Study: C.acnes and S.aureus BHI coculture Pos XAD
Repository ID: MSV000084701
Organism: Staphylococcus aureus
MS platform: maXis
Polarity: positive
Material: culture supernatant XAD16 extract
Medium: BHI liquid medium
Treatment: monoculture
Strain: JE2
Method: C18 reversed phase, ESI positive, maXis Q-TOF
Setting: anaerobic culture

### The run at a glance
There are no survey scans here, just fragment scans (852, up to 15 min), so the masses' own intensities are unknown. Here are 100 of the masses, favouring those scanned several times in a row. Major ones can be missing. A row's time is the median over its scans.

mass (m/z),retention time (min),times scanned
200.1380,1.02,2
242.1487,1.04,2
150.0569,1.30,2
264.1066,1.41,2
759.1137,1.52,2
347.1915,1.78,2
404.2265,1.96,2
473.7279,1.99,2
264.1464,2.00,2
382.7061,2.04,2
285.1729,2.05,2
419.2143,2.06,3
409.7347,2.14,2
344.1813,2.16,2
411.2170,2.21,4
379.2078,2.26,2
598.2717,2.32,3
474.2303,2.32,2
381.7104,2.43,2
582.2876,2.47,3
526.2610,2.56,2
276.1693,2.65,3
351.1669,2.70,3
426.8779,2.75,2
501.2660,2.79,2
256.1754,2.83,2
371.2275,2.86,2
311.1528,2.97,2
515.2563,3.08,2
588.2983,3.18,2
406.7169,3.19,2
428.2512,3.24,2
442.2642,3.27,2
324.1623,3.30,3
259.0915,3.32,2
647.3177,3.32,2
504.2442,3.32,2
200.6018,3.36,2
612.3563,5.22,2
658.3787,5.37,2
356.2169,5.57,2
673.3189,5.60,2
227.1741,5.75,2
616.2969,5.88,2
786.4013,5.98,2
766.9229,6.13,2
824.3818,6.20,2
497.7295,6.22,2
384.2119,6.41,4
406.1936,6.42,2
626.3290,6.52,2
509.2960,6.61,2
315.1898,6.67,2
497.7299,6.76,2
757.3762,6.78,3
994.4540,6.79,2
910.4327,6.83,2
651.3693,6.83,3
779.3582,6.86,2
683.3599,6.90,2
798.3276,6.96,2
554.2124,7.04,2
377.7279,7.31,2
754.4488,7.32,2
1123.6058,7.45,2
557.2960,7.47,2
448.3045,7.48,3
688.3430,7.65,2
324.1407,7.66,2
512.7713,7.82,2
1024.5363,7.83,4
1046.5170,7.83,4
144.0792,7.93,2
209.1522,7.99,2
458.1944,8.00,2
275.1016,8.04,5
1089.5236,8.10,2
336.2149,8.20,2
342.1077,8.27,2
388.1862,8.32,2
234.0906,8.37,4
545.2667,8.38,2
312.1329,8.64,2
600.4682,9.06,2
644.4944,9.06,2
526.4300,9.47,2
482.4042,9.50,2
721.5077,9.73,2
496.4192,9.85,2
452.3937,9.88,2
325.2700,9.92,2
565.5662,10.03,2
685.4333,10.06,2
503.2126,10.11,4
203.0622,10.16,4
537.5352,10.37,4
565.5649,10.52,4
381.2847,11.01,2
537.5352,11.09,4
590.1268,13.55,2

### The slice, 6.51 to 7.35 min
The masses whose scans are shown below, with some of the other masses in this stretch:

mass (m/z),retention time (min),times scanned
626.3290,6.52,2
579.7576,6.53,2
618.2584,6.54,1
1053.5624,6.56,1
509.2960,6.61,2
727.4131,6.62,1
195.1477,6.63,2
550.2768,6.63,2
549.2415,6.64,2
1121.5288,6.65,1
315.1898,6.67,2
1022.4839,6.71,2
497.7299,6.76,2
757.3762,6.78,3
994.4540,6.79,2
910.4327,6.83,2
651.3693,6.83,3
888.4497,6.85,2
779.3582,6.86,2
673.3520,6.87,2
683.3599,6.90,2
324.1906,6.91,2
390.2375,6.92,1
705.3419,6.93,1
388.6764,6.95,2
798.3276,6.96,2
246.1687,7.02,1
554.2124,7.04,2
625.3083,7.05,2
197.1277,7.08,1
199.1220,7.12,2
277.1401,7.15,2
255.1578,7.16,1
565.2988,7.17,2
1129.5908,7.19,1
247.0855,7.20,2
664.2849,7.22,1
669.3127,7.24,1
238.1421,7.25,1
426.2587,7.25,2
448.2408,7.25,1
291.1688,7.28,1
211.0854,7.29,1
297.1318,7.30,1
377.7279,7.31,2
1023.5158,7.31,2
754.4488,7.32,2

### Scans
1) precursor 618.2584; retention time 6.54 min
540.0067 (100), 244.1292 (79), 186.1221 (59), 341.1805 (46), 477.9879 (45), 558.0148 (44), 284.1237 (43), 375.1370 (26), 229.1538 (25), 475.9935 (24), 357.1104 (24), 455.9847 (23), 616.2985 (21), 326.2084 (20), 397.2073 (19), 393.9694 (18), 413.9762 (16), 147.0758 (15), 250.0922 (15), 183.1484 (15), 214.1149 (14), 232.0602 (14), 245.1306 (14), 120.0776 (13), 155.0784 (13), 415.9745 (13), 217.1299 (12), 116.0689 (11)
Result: Low-mass fragments fit 116.0689 C5H10NO2+. Formula: undetermined. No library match.

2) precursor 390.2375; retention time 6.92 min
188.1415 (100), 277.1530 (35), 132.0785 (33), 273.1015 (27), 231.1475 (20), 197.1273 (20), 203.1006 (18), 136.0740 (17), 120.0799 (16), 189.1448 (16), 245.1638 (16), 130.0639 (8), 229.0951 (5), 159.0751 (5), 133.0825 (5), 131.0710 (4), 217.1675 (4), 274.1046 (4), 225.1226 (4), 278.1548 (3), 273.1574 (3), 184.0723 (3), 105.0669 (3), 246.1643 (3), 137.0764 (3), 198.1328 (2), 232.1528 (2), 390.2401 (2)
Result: Best ion formula, uncertain: C21H32N3O4+. A better scan would help confirm this. Confidence 0.75.
Fragment ions: 120.0799: C8H10N+ | 130.0639: C9H8N+ | 132.0785: C9H10N+ | 136.0740: C8H10NO+ | 159.0751: C6H11N2O3+ | 188.1415: C13H18N+ | 197.1273: C10H17N2O2+ (C11H15NO2 lost) | 203.1006: C8H15N2O4+ (C13H17N lost) | 229.0951: C13H13N2O2+ (C8H19NO2 lost) | 231.1475: C14H19N2O+ (C7H13NO3 lost) | 245.1638: C15H21N2O+ (C6H11NO3 lost) | 277.1530: C15H21N2O3+ (C6H11NO lost)

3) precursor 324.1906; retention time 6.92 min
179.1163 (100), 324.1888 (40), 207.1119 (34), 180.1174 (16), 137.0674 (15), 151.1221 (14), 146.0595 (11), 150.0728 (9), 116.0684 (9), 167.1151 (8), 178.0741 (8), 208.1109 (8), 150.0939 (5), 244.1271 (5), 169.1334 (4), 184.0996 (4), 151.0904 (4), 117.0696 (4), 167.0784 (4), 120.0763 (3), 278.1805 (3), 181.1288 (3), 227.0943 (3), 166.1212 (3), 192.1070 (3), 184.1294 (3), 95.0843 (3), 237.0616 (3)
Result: Likely formula C16H25N3O4 ([M+H]+, ion C16H26N3O4+). Confidence 0.71. Class: Carboxylic acids and derivatives.
Fragment ions: 116.0684: C5H10NO2+ | 146.0595: C9H8NO+ (C7H18N2O3 lost) | 151.1221: C9H15N2+ (C7H11NO4 lost) | 167.1151: C9H15N2O+ (C7H11NO3 lost) | 179.1163: C10H15N2O+ (C6H11NO3 lost) | 207.1119: C11H15N2O2+ (C5H11NO2 lost) | 208.1109: C15H14N+ | 244.1271: C10H18N3O4+ (C6H8 lost) | 324.1888: C16H26N3O4+ precursor

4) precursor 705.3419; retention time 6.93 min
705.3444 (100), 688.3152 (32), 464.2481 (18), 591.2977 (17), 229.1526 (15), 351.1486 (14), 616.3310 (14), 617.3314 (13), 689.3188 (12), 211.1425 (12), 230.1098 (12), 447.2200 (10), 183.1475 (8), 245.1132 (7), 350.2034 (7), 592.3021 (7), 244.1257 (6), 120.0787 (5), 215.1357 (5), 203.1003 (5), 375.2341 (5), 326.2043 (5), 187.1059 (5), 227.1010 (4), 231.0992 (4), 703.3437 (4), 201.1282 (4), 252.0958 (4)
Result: Formula candidates: C42H49N4O4S+, score 0.11. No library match.

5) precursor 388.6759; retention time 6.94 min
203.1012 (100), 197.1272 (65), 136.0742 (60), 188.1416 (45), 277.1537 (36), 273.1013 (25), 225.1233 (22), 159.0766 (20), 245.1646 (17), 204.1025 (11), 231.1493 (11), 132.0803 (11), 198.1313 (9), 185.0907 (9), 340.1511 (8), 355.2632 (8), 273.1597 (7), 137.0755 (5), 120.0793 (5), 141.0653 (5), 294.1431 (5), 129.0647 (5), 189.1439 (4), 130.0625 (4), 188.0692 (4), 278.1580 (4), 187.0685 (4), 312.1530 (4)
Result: Low-mass fragments fit 132.0803 C9H10N+, 120.0793 C8H10N+. Formula: undetermined. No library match.

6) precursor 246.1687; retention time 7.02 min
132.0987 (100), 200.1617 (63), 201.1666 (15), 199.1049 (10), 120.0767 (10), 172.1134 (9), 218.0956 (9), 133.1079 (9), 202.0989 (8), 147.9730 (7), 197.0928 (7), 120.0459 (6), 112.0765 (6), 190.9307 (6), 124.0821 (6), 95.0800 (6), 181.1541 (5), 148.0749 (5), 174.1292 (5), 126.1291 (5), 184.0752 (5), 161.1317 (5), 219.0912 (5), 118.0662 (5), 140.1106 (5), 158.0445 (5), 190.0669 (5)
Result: Ion formula C12H24NO4+; adduct and structure open. Some main peaks are unassigned, so the spectrum may be mixed.

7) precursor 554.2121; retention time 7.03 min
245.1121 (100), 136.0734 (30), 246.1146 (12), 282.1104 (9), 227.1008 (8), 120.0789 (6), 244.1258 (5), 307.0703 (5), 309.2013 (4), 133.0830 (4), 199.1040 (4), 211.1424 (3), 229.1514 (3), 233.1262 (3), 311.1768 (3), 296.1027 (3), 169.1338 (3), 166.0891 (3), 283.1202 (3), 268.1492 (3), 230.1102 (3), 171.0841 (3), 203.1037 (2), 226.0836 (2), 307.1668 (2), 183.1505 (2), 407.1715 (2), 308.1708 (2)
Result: Best ion formula, uncertain: C28H32N3O9+. A better scan would help confirm this. Confidence 0.73.
Fragment ions: 120.0789: C8H10N+ | 136.0734: C8H10NO+ | 227.1008: C10H15N2O4+ | 244.1258: C10H18N3O4+ | 245.1121: C10H17N2O5+ | 282.1104: C17H16NO3+ | 307.0703: C17H11N2O4+

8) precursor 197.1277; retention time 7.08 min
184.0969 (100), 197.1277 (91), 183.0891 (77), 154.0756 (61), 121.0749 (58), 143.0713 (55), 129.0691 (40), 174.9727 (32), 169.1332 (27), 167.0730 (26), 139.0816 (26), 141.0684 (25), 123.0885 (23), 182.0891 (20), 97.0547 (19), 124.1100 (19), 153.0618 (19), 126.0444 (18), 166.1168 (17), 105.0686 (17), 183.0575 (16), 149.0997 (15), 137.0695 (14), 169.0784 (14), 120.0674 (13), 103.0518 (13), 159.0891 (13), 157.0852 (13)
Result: Best ion formula, uncertain: C10H17N2O2+. Some main peaks are unassigned, so the spectrum may be mixed.

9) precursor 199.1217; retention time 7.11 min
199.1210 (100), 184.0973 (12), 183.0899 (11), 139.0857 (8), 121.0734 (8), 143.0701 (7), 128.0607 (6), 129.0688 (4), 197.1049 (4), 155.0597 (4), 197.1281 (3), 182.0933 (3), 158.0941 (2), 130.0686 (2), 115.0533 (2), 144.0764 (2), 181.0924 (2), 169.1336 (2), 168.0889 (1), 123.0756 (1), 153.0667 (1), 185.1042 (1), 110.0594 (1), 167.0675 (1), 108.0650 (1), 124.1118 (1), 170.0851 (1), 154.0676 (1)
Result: Ion formula C13H15N2+; adduct and structure open. A better scan would help confirm this.

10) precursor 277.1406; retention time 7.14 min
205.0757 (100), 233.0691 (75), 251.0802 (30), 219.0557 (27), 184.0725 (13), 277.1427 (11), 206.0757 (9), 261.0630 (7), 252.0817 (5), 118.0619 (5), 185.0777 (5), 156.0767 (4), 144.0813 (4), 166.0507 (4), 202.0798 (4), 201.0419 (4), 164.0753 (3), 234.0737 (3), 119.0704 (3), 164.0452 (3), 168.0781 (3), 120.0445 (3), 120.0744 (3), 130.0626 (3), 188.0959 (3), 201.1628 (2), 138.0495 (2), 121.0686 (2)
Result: Ion formula C14H22NaO4+; adduct and structure open. Another ion of the same compound would help confirm this. Some main peaks are unassigned, so the spectrum may be mixed.

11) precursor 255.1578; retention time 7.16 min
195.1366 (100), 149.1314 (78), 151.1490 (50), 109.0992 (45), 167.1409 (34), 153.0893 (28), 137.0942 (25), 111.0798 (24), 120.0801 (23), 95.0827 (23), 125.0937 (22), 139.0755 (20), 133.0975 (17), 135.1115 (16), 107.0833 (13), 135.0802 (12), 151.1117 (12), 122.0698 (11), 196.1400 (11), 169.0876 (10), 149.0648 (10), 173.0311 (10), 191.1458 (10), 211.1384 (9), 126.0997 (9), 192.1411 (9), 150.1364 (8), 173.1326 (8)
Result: Neutral losses: C2H4O2 to 195.1366, C6H10O4 to 109.0992. Low-mass fragments fit 149.1314 C11H17+, 135.0802 C9H11O+, 120.0801 C8H10N+. Formula: undetermined. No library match.

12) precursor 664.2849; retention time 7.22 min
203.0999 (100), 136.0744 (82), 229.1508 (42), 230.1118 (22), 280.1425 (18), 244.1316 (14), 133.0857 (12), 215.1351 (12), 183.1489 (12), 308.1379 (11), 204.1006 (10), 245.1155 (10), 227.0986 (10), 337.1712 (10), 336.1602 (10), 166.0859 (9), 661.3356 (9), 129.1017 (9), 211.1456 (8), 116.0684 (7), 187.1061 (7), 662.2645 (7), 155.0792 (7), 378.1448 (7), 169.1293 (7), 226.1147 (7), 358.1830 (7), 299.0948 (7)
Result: Low-mass fragments fit 129.1017 C6H13N2O+, 116.0684 C5H10NO2+. Formula: undetermined. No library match.

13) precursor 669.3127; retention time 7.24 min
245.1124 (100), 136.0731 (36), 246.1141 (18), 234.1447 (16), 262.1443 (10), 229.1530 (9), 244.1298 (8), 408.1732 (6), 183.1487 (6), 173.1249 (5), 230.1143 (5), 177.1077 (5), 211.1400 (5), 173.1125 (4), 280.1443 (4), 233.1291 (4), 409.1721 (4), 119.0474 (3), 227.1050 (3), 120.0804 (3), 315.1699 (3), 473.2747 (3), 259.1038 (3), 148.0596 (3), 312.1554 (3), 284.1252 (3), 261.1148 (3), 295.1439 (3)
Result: Best ion formula, uncertain: C39H45N2O8+. A better scan would help confirm this. Confidence 0.74.
Fragment ions: 183.1487: C10H19N2O+ | 229.1530: C11H21N2O3+ | 230.1143: C14H16NO2+ | 244.1298: C15H18NO2+ | 245.1124: C10H17N2O5+ | 262.1443: C18H18N2+•

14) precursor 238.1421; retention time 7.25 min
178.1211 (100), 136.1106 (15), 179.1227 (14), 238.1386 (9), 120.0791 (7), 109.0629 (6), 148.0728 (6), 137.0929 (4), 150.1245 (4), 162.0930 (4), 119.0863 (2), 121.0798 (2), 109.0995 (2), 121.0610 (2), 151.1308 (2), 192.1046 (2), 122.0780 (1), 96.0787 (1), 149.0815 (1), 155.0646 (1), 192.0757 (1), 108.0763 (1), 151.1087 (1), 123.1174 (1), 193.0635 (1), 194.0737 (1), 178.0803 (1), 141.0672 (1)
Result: Likely formula C13H19NO3 ([M+H]+, ion C13H20NO3+). Confidence 0.84.
Fragment ions: 109.0629: C7H9O+ (C6H11NO2 lost) | 120.0791: C8H10N+ (C5H10O3 lost) | 136.1106: C9H14N+ (C4H6O3 lost) | 178.1211: C11H16NO+ (C2H4O2 lost)

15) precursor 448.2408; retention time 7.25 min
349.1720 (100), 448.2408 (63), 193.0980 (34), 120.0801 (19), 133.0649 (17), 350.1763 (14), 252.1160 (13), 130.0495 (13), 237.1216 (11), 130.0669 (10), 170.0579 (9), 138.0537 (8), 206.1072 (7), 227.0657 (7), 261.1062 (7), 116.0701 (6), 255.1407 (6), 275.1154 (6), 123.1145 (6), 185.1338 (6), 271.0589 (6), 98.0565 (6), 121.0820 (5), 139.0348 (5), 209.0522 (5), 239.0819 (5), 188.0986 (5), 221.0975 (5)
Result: Best ion formula, uncertain: C21H35N3NaO6+. Another ion of the same compound would help confirm this. Confidence 0.64.
Fragment ions: 98.0565: C3H9NNaO+ | 116.0701: C5H10NO2+ | 120.0801: C8H10N+ | 130.0495: C5H8NO3+ | 138.0537: C7H8NO2+ | 170.0579: C11H8NO+ | 188.0986: C5H15N3NaO3+ | 209.0522: C7H10N2NaO4+ | 252.1160: C8H18N3O6+ (C13H17Na lost) | 448.2408: C21H35N3NaO6+ precursor

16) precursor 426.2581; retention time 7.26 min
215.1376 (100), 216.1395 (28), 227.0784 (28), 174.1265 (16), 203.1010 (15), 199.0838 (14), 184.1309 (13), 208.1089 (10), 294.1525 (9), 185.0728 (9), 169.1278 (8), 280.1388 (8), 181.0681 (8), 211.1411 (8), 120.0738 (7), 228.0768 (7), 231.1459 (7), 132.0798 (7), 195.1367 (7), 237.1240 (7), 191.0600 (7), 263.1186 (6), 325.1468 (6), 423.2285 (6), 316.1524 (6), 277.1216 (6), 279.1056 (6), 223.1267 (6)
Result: Best ion formula, uncertain: C21H36N3O6+. A better scan would help confirm this. Confidence 0.68.
Fragment ions: 132.0798: C9H10N+ | 174.1265: C12H16N+ | 181.0681: C6H13O6+ | 184.1309: C10H18NO2+ | 195.1367: C12H19O2+ | 199.0838: C12H11N2O+ | 203.1010: C8H15N2O4+ | 208.1089: C15H14N+ | 211.1411: C11H19N2O2+ | 215.1376: C10H19N2O3+ | 223.1267: C8H19N2O5+ | 227.0784: C13H11N2O2+ | 231.1459: C14H19N2O+ (C7H17NO5 lost) | 316.1524: C18H22NO4+

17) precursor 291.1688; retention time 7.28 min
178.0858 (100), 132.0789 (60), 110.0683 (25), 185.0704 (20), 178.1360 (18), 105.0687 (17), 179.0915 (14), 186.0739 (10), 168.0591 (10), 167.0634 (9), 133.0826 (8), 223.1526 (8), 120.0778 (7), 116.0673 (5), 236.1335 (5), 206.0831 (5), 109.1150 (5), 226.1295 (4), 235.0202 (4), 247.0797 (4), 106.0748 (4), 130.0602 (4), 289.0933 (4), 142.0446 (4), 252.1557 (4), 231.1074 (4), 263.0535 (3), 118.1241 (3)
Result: Likely formula C16H22N2O3 ([M+H]+, ion C16H23N2O3+). A better scan would help confirm this. Confidence 0.90.
Fragment ions: 105.0687: C8H9+ (C8H14N2O3 lost) | 132.0789: C9H10N+ (C7H13NO3 lost) | 178.0858: C10H12NO2+ (C6H11NO lost)

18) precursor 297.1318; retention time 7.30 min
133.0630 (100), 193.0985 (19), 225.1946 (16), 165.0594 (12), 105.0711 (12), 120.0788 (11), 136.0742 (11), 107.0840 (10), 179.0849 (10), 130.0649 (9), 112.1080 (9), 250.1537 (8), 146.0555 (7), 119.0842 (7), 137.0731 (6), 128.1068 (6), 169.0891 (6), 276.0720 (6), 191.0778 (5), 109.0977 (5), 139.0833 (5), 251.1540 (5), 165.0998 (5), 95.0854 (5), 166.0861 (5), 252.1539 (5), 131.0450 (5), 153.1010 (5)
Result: Low-mass fragments fit 130.0649 C9H8N+, 128.1068 C7H14NO+, 119.0842 C9H11+, 107.0840 C8H11+. Formula: undetermined. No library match.

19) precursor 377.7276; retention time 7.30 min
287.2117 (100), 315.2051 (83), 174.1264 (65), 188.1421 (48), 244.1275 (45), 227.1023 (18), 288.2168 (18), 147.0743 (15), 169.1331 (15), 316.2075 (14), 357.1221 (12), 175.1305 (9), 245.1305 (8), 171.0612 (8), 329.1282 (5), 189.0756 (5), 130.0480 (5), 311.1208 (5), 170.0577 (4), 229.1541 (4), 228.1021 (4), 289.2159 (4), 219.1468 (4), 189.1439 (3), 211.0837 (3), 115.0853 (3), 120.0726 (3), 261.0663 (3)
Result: Low-mass fragments fit 174.1264 C12H16N+, 169.1331 C9H17N2O+, 147.0743 C5H11N2O3+. Formula: undetermined. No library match.

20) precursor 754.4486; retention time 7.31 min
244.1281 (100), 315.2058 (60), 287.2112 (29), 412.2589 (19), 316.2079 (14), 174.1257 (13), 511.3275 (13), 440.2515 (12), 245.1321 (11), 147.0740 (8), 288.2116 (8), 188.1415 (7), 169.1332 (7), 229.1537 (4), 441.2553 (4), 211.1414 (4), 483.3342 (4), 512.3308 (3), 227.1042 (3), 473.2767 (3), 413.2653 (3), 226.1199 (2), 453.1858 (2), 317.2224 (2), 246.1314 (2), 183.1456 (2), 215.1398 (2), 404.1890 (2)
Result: Low-mass fragments fit 174.1257 C12H16N+, 147.0740 C5H11N2O3+. Formula: undetermined. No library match.

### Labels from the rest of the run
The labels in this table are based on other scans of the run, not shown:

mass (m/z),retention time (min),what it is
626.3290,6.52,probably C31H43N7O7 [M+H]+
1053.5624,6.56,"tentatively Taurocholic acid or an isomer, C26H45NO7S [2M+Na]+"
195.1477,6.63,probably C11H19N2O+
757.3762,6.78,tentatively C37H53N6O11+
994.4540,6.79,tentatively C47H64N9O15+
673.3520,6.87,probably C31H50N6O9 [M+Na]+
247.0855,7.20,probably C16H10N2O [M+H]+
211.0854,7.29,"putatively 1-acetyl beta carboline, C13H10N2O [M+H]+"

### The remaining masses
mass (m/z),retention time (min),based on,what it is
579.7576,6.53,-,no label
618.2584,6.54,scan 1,no label
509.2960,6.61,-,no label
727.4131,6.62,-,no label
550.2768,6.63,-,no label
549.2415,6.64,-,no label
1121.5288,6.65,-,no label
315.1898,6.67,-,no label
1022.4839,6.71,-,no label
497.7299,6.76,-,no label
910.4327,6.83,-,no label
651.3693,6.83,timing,probably [M+H]+ of the molecule that gives 673.3520 (C31H50N6O9)
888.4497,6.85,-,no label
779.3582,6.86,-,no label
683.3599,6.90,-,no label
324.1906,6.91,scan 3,probably C16H25N3O4 [M+H]+
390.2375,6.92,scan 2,tentatively C21H32N3O4+
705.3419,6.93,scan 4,no label
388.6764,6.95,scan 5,no label
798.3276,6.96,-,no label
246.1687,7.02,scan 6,probably C12H24NO4+ (the spectrum may be mixed)
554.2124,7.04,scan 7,tentatively C28H32N3O9+
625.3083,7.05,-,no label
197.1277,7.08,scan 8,tentatively C10H17N2O2+ (the spectrum may be mixed)
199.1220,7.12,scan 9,probably C13H15N2+
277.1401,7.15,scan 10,probably C14H22NaO4+ (the spectrum may be mixed)
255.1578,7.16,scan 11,no label
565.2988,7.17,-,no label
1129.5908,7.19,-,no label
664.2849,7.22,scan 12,no label
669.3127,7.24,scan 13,tentatively C39H45N2O8+
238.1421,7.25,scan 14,probably C13H19NO3 [M+H]+
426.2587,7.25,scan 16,tentatively C21H36N3O6+
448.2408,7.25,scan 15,tentatively C21H35N3NaO6+
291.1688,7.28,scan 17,probably C16H22N2O3 [M+H]+
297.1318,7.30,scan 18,no label
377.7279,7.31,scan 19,no label
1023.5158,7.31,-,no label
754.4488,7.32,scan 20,no label

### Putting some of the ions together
- At 6.87 min, 2 masses probably come from one molecule, C31H50N6O9: 673.3520 [M+Na]+ and 651.3693 [M+H]+.